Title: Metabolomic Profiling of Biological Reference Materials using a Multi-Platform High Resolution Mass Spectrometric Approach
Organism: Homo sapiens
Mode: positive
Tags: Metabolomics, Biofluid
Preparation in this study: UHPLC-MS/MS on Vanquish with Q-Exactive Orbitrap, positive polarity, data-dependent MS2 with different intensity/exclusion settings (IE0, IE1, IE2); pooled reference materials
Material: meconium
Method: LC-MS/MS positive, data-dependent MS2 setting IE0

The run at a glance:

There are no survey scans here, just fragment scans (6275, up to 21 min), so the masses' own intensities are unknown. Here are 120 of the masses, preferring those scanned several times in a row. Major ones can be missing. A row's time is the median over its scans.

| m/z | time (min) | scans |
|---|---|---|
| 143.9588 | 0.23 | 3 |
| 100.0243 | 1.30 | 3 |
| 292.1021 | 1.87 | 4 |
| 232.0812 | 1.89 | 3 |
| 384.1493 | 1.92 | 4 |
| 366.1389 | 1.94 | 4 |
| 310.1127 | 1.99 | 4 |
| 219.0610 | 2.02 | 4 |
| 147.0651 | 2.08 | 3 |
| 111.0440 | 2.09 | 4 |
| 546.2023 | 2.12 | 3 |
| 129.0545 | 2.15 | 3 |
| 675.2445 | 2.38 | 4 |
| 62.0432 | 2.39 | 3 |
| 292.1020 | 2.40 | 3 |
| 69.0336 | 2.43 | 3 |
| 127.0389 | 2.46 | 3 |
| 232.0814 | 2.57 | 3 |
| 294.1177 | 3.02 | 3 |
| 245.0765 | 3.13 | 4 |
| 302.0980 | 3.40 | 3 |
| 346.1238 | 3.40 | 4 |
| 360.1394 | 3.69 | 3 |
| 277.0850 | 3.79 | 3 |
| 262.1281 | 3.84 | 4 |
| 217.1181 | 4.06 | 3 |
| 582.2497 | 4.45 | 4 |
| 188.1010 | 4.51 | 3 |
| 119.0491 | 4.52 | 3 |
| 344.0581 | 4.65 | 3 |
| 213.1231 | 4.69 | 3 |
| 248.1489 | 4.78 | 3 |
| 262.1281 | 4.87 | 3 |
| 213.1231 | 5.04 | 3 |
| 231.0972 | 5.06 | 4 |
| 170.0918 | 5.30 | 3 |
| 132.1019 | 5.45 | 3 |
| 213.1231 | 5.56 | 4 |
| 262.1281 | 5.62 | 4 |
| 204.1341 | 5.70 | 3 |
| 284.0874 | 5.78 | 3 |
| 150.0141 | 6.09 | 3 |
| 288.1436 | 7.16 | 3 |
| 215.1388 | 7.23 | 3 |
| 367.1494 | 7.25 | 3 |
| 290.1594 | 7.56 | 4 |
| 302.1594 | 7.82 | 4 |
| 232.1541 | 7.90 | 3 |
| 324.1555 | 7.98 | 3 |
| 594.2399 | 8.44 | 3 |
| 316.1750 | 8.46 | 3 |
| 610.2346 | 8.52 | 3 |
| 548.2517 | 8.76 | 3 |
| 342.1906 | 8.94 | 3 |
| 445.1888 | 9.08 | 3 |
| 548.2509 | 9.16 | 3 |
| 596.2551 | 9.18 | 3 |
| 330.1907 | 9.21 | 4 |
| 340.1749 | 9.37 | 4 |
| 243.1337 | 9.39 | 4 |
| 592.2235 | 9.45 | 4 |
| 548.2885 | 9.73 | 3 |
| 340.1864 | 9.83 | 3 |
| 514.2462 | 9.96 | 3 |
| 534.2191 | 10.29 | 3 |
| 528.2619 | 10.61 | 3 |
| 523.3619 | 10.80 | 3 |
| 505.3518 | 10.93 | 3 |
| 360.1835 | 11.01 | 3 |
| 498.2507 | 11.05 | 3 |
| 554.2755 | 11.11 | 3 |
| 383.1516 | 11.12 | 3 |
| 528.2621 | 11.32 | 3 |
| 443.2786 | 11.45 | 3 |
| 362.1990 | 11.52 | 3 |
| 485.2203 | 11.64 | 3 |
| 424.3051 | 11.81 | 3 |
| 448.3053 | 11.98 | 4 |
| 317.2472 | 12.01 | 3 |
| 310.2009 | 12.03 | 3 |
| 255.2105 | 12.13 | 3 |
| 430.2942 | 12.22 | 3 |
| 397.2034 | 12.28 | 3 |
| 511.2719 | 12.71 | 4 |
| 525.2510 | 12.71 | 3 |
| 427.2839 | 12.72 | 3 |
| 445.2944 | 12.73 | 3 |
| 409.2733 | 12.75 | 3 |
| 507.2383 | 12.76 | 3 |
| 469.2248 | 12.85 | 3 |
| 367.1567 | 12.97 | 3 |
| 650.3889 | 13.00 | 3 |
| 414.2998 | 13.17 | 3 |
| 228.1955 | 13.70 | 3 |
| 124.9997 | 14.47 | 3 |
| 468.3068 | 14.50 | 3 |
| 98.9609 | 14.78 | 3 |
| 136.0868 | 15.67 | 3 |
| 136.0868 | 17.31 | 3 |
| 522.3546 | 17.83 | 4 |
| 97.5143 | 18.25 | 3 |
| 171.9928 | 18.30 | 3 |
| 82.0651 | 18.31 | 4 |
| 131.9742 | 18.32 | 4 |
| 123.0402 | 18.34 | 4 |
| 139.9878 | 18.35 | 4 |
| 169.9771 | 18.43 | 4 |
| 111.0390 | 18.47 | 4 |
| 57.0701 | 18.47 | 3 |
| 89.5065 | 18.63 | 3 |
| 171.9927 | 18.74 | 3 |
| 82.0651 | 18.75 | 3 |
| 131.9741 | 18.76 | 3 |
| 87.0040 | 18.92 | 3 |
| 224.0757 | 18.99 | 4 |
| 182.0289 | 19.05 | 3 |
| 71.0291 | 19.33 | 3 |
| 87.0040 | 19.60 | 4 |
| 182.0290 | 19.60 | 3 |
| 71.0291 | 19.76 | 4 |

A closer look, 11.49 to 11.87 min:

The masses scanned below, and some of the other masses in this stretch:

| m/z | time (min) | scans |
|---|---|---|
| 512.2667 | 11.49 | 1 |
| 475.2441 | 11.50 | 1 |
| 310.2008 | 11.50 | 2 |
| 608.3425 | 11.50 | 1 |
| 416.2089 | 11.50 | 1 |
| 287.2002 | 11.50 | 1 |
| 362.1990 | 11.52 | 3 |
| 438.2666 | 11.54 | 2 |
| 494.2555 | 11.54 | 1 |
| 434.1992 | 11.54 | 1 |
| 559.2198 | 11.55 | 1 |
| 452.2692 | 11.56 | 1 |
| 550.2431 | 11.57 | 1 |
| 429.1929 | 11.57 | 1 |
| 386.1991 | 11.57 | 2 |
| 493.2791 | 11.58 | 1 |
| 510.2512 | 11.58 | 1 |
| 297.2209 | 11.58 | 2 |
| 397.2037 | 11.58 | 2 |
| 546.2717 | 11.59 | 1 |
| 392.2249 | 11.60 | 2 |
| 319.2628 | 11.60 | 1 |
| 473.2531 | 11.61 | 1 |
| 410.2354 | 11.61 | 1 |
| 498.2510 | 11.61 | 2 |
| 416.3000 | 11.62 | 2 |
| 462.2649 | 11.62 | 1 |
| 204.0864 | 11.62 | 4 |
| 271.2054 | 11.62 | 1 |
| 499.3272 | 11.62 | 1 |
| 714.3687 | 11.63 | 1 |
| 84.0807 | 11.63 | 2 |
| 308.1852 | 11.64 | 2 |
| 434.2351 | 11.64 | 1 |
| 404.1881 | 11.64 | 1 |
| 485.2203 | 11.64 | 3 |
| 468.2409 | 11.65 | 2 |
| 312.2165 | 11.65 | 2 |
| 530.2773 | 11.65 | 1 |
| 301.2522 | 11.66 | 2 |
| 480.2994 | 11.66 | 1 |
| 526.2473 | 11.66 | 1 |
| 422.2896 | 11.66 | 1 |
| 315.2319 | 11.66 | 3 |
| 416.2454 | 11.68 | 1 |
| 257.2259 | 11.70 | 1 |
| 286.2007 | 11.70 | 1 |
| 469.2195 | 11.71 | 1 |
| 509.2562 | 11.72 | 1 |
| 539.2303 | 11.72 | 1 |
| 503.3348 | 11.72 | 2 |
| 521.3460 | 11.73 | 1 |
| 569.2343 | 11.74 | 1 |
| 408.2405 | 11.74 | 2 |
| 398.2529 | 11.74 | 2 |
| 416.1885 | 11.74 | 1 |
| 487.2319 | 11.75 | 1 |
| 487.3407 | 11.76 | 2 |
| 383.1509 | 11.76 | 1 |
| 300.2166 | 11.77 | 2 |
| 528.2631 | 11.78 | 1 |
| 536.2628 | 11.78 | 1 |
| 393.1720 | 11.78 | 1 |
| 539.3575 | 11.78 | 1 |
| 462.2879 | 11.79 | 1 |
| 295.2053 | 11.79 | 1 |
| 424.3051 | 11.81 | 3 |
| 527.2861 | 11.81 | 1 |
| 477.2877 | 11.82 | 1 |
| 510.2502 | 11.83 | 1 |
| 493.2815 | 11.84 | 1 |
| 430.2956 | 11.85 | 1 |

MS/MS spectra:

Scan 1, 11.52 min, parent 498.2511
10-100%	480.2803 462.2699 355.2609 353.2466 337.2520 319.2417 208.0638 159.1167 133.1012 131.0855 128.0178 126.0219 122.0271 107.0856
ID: Low-mass fragments fit 159.1167 C12H15+, 133.1012 C10H13+, 131.0855 C10H11+, 107.0856 C8H11+. No formula scored well. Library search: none.

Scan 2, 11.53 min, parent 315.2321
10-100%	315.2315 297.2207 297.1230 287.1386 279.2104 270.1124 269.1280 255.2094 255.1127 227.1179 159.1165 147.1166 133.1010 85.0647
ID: Composition C21H31O2+; not identified further.

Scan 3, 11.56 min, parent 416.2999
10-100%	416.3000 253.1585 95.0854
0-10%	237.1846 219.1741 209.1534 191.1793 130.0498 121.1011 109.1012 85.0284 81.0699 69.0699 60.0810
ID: Fragments are those of a acylcarnitine. Mass fits CAR 15:1;O2, C22H41NO6, as [M+H]+.
Annotated peaks:
60.0810: C3H10N+
69.0699: C5H9+
81.0699: C6H9+
85.0284: C4H5O2+
95.0854: C7H11+
109.1012: C8H13+
121.1011: C9H13+
130.0498: C5H8NO3+
191.1793: C14H23+
209.1534: C13H21O2+
219.1741: C15H23O+
237.1846: C15H25O2+
416.3000: C22H42NO6+ precursor

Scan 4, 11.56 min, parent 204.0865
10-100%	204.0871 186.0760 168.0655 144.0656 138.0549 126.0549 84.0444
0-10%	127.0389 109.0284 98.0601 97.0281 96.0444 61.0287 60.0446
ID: Composition C8H14NO5+; not identified further. (p = 1.00). Class: Organooxygen compounds.
Annotated peaks:
84.0444: C4H6NO+
98.0601: C5H8NO+
126.0549: C6H8NO2+ (loss of C2H6O3)
138.0549: C7H8NO2+
144.0656: C6H10NO3+ (loss of C2H4O2)
168.0655: C8H10NO3+ (loss of 2 H2O)
186.0760: C8H12NO4+ (loss of H2O)
204.0871: C8H14NO5+ precursor

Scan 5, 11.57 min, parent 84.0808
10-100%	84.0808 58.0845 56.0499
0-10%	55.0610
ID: Likely formula C5H9N ([M+H]+, ion C5H10N+). (p = 0.98).
Chance of each structure for C5H9N [M+H]+:
33% Pentanenitrile, CCCCC#N
6% 2-Methylbutyronitrile, CCC(C)C#N
4% 1-methyl-1-azaspiro[2.2]pentane, CN1CC12CC2
57% other
Annotated peaks:
56.0499: C3H6N+ (loss of C2H4)
84.0808: C5H10N+ precursor

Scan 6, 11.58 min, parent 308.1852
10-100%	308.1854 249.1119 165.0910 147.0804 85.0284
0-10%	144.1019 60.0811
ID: Composition C17H26NO4+; not identified further. (p = 1.00).
Annotated peaks:
60.0811: C3H10N+
85.0284: C4H5O2+
147.0804: C10H11O+
165.0910: C10H13O2+
249.1119: C14H17O4+ (loss of C3H9N)
308.1854: C17H26NO4+ precursor

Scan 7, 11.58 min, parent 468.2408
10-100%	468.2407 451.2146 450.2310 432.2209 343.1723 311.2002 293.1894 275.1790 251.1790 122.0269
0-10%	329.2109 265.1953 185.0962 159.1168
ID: Composition C24H38NO6S+; not identified further. (p = 1.00). Class: Steroids and steroid derivatives.
Annotated peaks:
122.0269: C3H8NO2S+
159.1168: C12H15+
185.0962: C13H13O+
251.1790: C19H23+
265.1953: C20H25+
275.1790: C21H23+
293.1894: C21H25O+
311.2002: C21H27O2+
329.2109: C21H29O3+
343.1723: C21H27O2S+
432.2209: C24H34NO4S+ (loss of 2 H2O)
450.2310: C24H36NO5S+ (loss of H2O)
451.2146: C24H35O6S+ (loss of NH3)
468.2407: C24H38NO6S+ precursor

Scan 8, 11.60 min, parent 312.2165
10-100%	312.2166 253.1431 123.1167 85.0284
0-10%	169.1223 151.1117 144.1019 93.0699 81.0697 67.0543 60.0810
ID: Fragments are those of a acylcarnitine. Mass fits CAR 10:2, C17H29NO4, as [M+H]+. The chain is known only by its carbons and double bonds.
Annotated peaks:
60.0810: C3H10N+
67.0543: C5H7+
81.0697: C6H9+
85.0284: C4H5O2+
93.0699: C7H9+
123.1167: C9H15+
144.1019: C7H14NO2+
151.1117: C10H15O+
169.1223: C10H17O2+
253.1431: C14H21O4+ (loss of C3H9N)
312.2166: C17H30NO4+ precursor

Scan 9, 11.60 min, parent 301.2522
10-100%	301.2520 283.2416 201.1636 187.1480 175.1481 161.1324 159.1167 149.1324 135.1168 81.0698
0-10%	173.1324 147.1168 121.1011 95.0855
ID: Composition C21H33O+; not identified further. (p = 1.00). Class: Steroids and steroid derivatives.
Annotated peaks:
81.0698: C6H9+
95.0855: C7H11+
121.1011: C9H13+
135.1168: C10H15+
147.1168: C11H15+
149.1324: C11H17+
159.1167: C12H15+
161.1324: C12H17+
173.1324: C13H17+
175.1481: C13H19+
187.1480: C14H19+
201.1636: C15H21+
283.2416: C21H31+ (loss of H2O)
301.2520: C21H33O+ precursor

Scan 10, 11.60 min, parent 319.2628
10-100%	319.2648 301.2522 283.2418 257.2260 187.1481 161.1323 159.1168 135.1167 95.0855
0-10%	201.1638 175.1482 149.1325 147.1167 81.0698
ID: Tentatively 3alpha-hydroxy-5alpha-pregnan-20-one, CC(=O)C1CCC2C3CCC4CC(O)CCC4(C)C3CCC12C or a related isomer (C21H34O2, [M+H]+). (p = 0.51). Class: Steroids and steroid derivatives.
Chance of each structure for C21H34O2 [M+H]+:
32% 3alpha-hydroxy-5alpha-pregnan-20-one, CC(=O)C1CCC2C3CCC4CC(O)CCC4(C)C3CCC12C
6% CC(=O)C1CCC2C3CCC4CC(C)(O)CCC4C3CCC12C
4% CC(=O)C1CCC2C3CCC4(C)CC(O)CCC4C3CCC12C
3% CC=C1CCC2C3CCC4CC(O)CCC4(C)C3C(O)CC12C
55% other
Annotated peaks:
81.0698: C6H9+
95.0855: C7H11+
135.1167: C10H15+
147.1167: C11H15+
149.1325: C11H17+
159.1168: C12H15+
161.1323: C12H17+
175.1482: C13H19+
187.1481: C14H19+
201.1638: C15H21+
257.2260: C19H29+ (loss of C2H6O2)
283.2418: C21H31+ (loss of 2 H2O)
301.2522: C21H33O+ (loss of H2O)
319.2648: C21H35O2+ precursor

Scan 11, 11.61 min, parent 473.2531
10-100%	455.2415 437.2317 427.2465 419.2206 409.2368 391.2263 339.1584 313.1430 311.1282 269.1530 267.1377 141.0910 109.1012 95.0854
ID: Composition C27H37O7+; not identified further. (p = 0.99).
Annotated peaks:
95.0854: C7H11+
109.1012: C8H13+
141.0910: C8H13O2+
267.1377: C18H19O2+
269.1530: C18H21O2+
311.1282: C19H19O4+
313.1430: C19H21O4+
339.1584: C21H23O4+
391.2263: C26H31O3+
409.2368: C26H33O4+ (loss of CH2O2 + H2O)
419.2206: C27H31O4+ (loss of 3 H2O)
427.2465: C26H35O5+ (loss of CH2O2)
437.2317: C27H33O5+ (loss of 2 H2O)
455.2415: C27H35O6+ (loss of H2O)

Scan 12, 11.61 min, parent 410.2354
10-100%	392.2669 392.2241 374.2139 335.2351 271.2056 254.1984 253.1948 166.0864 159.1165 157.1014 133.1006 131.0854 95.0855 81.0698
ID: Likely formula C22H35NO4S ([M+H]+, ion C22H36NO4S+). (p = 0.79).
Annotated peaks:
81.0698: C6H9+
95.0855: C7H11+
131.0854: C10H11+
133.1006: C10H13+
157.1014: C12H13+
159.1165: C12H15+
166.0864: C9H12NO2+
253.1948: C19H25+
271.2056: C19H27O+
374.2139: C22H32NO2S+ (loss of 2 H2O)
392.2241: C22H34NO3S+ (loss of H2O)

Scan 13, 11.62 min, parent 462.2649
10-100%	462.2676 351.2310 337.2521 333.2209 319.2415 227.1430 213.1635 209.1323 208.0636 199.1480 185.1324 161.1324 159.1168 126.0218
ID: Tentative composition C26H40NO4S+. (p = 0.64).
Annotated peaks:
126.0218: C2H8NO3S+
159.1168: C12H15+
161.1324: C12H17+
185.1324: C14H17+
199.1480: C15H19+
208.0636: C7H14NO4S+
209.1323: C16H17+
213.1635: C16H21+
227.1430: C16H19O+
319.2415: C24H31+
333.2209: C24H29O+
337.2521: C24H33O+
351.2310: C24H31O2+
462.2676: C26H40NO4S+ precursor

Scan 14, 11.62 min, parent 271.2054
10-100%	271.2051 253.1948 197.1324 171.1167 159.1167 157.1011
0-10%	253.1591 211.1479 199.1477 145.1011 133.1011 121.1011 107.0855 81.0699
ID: Composition C19H27O+; not identified further. (p = 1.00). Class: Steroids and steroid derivatives.
Annotated peaks:
81.0699: C6H9+
107.0855: C8H11+
121.1011: C9H13+
133.1011: C10H13+
145.1011: C11H13+
157.1011: C12H13+
159.1167: C12H15+
171.1167: C13H15+
197.1324: C15H17+ (loss of C4H10O)
199.1477: C15H19+ (loss of C4H8O)
211.1479: C16H19+ (loss of C3H8O)
253.1948: C19H25+ (loss of H2O)
271.2051: C19H27O+ precursor

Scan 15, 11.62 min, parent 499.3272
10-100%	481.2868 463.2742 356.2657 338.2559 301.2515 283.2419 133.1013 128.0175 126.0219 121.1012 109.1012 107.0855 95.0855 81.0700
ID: Tentative composition C28H43N4O4+. This spectrum alone may not be enough to confirm it. (p = 0.63).
Chance of each structure for C28H42N4O4 [M+H]+:
9% O=C(CCc1ccccc1O)NCCCNCCCCNCCCNC(=O)CCc1ccccc1O
4% NCCCNCCCCN(CCCNC(=O)CCc1ccc(O)cc1)C(=O)CCc1ccc(O)cc1 (in silico)
87% other
Annotated peaks:
81.0700: C6H9+
95.0855: C7H11+
107.0855: C8H11+
109.1012: C8H13+
121.1012: C9H13+
133.1013: C10H13+
283.2419: C21H31+
338.2559: C19H34N2O3+•

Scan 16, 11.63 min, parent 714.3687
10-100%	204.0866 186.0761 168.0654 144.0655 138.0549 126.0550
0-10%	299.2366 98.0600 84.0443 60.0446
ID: Composition C35H56NO14+; not identified further. (p = 0.93). Class: Steroids and steroid derivatives.
Annotated peaks:
60.0446: C2H6NO+
84.0443: C4H6NO+
126.0550: C6H8NO2+
138.0549: C7H8NO2+
144.0655: C6H10NO3+
168.0654: C8H10NO3+
186.0761: C8H12NO4+
204.0866: C8H14NO5+

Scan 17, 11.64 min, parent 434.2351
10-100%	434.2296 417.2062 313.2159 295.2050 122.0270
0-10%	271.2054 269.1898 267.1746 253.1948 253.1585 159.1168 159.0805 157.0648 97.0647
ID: Candidate ion formulas, none certain: C24H36NO4S+, score 0.90. The first would be C24H32O4S as [M+NH4]+. Assuming C24H36NO4S+: assigned product ions: 313.2159 C21H29O2+, 295.2050 C21H27O+, 271.2054 C19H27O+, 253.1948 C19H25+, 253.1585 C18H21O+. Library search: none.

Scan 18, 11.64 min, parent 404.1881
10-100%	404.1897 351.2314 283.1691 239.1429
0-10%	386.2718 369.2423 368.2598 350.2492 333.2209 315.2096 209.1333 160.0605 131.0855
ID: Tentative composition C22H30NO4S+. (p = 0.76).
Annotated peaks:
131.0855: C10H11+
239.1429: C17H19O+
283.1691: C19H23O2+
404.1897: C22H30NO4S+ precursor

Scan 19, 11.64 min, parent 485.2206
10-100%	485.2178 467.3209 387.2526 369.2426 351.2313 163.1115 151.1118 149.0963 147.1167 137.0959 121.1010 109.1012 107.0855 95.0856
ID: Composition C24H37O8S+; not identified further. (p = 0.98). Class: Steroids and steroid derivatives.
Annotated peaks:
95.0856: C7H11+
107.0855: C8H11+
109.1012: C8H13+
121.1010: C9H13+
137.0959: C9H13O+
147.1167: C11H15+
149.0963: C10H13O+
151.1118: C10H15O+
163.1115: C11H15O+
387.2526: C24H35O4+ (loss of H2O4S)
485.2178: C24H37O8S+ precursor

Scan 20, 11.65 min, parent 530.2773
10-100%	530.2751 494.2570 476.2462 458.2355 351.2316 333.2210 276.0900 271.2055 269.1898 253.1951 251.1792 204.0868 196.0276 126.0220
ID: Likely formula C26H43NO8S ([M+H]+, ion C26H44NO8S+). (p = 0.92). Class: Steroids and steroid derivatives.
Chance of each structure for C26H43NO8S [M+H]+:
16% CC(C=CC(=O)NCCS(=O)(=O)O)C1CCC2C3C(O)C(O)C4CC(O)CCC4(C)C3CC(O)C12C
6% CC(C(O)CC(=O)NCCS(=O)(=O)O)C1C=CC2C3C(O)CC4CC(O)CCC4(C)C3CC(O)C12C (in silico)
78% other
Annotated peaks:
126.0220: C2H8NO3S+
196.0276: C5H10NO5S+
204.0868: C8H14NO5+
251.1792: C19H23+
253.1951: C19H25+
269.1898: C19H25O+
271.2055: C19H27O+
276.0900: C11H18NO5S+
333.2210: C24H29O+
351.2316: C24H31O2+
458.2355: C26H36NO4S+
476.2462: C26H38NO5S+ (loss of 3 H2O)
494.2570: C26H40NO6S+ (loss of 2 H2O)
530.2751: C26H44NO8S+ precursor

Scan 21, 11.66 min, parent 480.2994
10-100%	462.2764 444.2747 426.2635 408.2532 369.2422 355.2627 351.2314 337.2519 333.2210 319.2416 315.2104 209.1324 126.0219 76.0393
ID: Low-mass fragments fit 76.0393 C2H6NO2+. No formula scored well. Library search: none.

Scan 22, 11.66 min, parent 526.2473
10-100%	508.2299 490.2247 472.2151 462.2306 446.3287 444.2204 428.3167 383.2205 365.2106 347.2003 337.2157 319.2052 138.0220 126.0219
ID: Tentative composition C26H40NO8S+. (p = 0.79). Class: Steroids and steroid derivatives.
Annotated peaks:
126.0219: C2H8NO3S+
138.0220: C3H8NO3S+
319.2052: C23H27O+
337.2157: C23H29O2+
347.2003: C24H27O2+
365.2106: C24H29O3+
383.2205: C24H31O4+
444.2204: C25H34NO4S+
462.2306: C25H36NO5S+ (loss of CH2O2 + H2O)
472.2151: C26H34NO5S+ (loss of 3 H2O)
490.2247: C26H36NO6S+ (loss of 2 H2O)

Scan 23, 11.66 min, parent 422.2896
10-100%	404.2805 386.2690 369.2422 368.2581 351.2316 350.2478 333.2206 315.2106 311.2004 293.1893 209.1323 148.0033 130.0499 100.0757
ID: Composition C24H40NO5+; not identified further. (p = 0.97). Class: Steroids and steroid derivatives.
Annotated peaks:
100.0757: C5H10NO+
130.0499: C5H8NO3+
209.1323: C16H17+
293.1893: C21H25O+
311.2004: C21H27O2+
333.2206: C24H29O+
350.2478: C24H32NO+
351.2316: C24H31O2+
368.2581: C24H34NO2+ (loss of 3 H2O)
369.2422: C24H33O3+ (loss of 2 H2O + NH3)
386.2690: C24H36NO3+ (loss of 2 H2O)
404.2805: C24H38NO4+ (loss of H2O)

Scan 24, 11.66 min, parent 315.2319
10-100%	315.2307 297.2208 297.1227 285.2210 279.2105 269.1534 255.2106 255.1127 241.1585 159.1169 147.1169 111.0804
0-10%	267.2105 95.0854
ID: Composition C21H31O2+; not identified further. (p = 1.00).
Annotated peaks:
95.0854: C7H11+
111.0804: C7H11O+
147.1169: C11H15+
159.1169: C12H15+
241.1585: C17H21O+ (loss of C4H10O)
255.2106: C19H27+ (loss of C2H4O2)
267.2105: C20H27+ (loss of CH4O2)
279.2105: C21H27+ (loss of 2 H2O)
285.2210: C20H29O+ (loss of CH2O)
297.2208: C21H29O+ (loss of H2O)
315.2307: C21H31O2+ precursor

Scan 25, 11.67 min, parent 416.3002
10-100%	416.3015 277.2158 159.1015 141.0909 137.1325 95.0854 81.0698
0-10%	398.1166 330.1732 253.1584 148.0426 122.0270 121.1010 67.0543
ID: Tentative composition C22H42NO6+. (p = 0.55).
Annotated peaks:
67.0543: C5H7+
81.0698: C6H9+
95.0854: C7H11+
121.1010: C9H13+
137.1325: C10H17+
141.0909: C8H13O2+
159.1015: C8H15O3+
416.3015: C22H42NO6+ precursor

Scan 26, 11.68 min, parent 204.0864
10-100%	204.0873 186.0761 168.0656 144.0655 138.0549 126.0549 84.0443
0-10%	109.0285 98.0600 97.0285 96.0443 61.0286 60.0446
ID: Composition C8H14NO5+; not identified further. (p = 1.00). Class: Organooxygen compounds.
Annotated peaks:
84.0443: C4H6NO+
98.0600: C5H8NO+
126.0549: C6H8NO2+ (loss of C2H6O3)
138.0549: C7H8NO2+
144.0655: C6H10NO3+ (loss of C2H4O2)
168.0656: C8H10NO3+ (loss of 2 H2O)
186.0761: C8H12NO4+ (loss of H2O)
204.0873: C8H14NO5+ precursor

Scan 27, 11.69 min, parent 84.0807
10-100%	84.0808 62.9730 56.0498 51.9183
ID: Composition C5H10N+; not identified further. May be an in-source fragment. (p = 1.00).
Annotated peaks:
56.0498: C3H6N+ (loss of C2H4)
84.0808: C5H10N+ precursor

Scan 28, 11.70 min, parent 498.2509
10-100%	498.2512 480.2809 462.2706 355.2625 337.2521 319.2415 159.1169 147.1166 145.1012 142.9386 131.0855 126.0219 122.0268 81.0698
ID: Low-mass fragments fit 159.1169 C12H15+, 147.1166 C11H15+, 145.1012 C11H13+, 131.0855 C10H11+, 81.0698 C6H9+. No formula scored well. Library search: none.

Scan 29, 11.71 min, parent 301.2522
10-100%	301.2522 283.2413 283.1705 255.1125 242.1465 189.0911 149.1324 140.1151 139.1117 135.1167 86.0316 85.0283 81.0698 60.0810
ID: Elutes with scan 10, and together they fit one molecule, C21H34O2, as [M+H]+ there and [M+H-H2O]+ here. So this ion is probably C21H33O+.

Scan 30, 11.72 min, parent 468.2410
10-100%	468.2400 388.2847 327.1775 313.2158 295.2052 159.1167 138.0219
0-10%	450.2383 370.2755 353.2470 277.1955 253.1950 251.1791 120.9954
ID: Tentative composition C24H38NO6S+. (p = 0.55).
Annotated peaks:
120.9954: C3H5O3S+
138.0219: C3H8NO3S+
159.1167: C12H15+
251.1791: C19H23+
253.1950: C19H25+
277.1955: C21H25+
295.2052: C21H27O+
313.2158: C21H29O2+
327.1775: C21H27OS+
388.2847: C24H38NO3+ (loss of SO3)
468.2400: C24H38NO6S+ precursor

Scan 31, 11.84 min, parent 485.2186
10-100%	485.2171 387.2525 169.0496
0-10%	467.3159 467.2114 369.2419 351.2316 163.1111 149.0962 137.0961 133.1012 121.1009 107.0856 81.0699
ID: Low-mass fragments fit 169.0496 C8H9O4+, 149.0962 C10H13O+, 137.0961 C9H13O+, 133.1012 C10H13+, 121.1009 C9H13+, 107.0856 C8H11+, 81.0699 C6H9+. Candidate ion formulas, none certain: C24H37O8S+, score 0.12; C23H34N4NaO4S+, score 0.08. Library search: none.

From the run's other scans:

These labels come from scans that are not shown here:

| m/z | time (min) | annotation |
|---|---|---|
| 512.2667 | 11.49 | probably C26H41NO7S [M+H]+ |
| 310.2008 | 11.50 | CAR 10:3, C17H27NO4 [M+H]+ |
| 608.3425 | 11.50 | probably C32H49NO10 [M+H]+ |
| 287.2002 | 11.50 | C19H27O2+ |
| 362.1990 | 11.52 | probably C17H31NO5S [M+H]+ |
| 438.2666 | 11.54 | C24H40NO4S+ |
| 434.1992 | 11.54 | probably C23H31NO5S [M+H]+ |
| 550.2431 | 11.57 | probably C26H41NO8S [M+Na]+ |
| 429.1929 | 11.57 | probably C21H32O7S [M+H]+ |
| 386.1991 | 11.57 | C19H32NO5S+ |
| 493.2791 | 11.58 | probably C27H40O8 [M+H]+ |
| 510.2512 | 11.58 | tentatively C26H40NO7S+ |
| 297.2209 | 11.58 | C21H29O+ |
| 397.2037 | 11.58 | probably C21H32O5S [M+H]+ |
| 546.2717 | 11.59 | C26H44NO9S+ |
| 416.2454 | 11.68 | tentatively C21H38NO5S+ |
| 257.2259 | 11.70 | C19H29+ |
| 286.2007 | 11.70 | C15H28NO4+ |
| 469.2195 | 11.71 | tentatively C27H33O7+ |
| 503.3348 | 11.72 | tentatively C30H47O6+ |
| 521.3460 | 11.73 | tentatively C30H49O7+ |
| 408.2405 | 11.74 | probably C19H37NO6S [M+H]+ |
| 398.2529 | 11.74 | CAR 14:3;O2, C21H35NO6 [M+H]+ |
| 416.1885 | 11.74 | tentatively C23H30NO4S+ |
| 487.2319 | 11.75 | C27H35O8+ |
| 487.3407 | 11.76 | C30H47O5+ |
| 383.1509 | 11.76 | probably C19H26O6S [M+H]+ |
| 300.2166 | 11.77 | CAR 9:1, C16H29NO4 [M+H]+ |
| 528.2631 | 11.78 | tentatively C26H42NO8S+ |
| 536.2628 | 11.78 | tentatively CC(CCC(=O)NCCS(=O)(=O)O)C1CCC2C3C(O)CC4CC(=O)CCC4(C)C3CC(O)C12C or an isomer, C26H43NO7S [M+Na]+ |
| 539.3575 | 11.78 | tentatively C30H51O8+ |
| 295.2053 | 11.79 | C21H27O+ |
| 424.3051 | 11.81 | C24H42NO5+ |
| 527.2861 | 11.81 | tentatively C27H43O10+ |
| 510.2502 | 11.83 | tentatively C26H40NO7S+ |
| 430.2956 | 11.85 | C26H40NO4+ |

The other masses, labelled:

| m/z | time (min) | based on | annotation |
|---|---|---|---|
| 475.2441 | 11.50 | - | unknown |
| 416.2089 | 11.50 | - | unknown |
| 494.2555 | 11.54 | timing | probably [M+H-H2O]+ of the molecule that gives 512.2667 (C26H41NO7S) |
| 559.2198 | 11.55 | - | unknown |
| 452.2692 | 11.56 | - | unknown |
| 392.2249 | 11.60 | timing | probably [M+H-H2O]+ of the molecule that gives 410.2354 (C22H35NO4S) |
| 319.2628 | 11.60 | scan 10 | tentatively 3alpha-hydroxy-5alpha-pregnan-20-one or an isomer, C21H34O2 [M+H]+ |
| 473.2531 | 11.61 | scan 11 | C27H37O7+ |
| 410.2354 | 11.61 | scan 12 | probably C22H35NO4S [M+H]+ |
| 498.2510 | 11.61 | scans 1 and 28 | unknown |
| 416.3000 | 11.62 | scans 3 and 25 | CAR 15:1;O2, C22H41NO6 [M+H]+ |
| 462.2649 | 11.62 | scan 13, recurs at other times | tentatively C26H40NO4S+ (perhaps background, or a peak's tail) |
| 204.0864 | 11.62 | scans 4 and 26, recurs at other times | C8H14NO5+ (perhaps background, or a peak's tail) |
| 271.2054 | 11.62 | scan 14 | C19H27O+ |
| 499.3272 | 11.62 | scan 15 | tentatively C28H43N4O4+ |
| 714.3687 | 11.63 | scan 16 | C35H56NO14+ |
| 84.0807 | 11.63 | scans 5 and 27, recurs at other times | probably C5H9N [M+H]+ (perhaps background, or a peak's tail) |
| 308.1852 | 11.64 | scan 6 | C17H26NO4+ |
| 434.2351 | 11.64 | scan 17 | unknown |
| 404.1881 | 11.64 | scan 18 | tentatively C22H30NO4S+ |
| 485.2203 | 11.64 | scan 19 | C24H37O8S+ |
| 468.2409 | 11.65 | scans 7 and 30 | C24H38NO6S+ |
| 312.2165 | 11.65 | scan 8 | CAR 10:2, C17H29NO4 [M+H]+ |
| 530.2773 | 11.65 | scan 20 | probably C26H43NO8S [M+H]+ |
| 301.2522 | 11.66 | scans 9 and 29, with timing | probably [M+H-H2O]+ of the molecule that gives 319.2628 (tentatively 3alpha-hydroxy-5alpha-pregnan-20-one or an isomer) |
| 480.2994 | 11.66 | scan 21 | unknown |
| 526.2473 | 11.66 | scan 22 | tentatively C26H40NO8S+ |
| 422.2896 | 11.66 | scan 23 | C24H40NO5+ |
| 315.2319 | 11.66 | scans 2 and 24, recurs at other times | probably C21H31O2+ (perhaps background, or a peak's tail) |
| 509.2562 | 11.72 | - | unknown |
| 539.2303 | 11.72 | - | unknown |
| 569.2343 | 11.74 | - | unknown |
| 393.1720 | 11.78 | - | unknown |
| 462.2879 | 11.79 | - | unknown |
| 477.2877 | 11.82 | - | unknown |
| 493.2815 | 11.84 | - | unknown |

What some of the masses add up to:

- At 11.49 min, 2 masses probably come from one molecule, C26H41NO7S: 512.2667 [M+H]+ and 494.2555 [M+H-H2O]+.
- At 11.60 min, 2 masses probably come from one molecule, tentatively 3alpha-hydroxy-5alpha-pregnan-20-one or an isomer (C21H34O2): 319.2628 [M+H]+ and 301.2522 [M+H-H2O]+.
- At 11.61 min, 2 masses probably come from one molecule, C22H35NO4S: 410.2354 [M+H]+ and 392.2249 [M+H-H2O]+.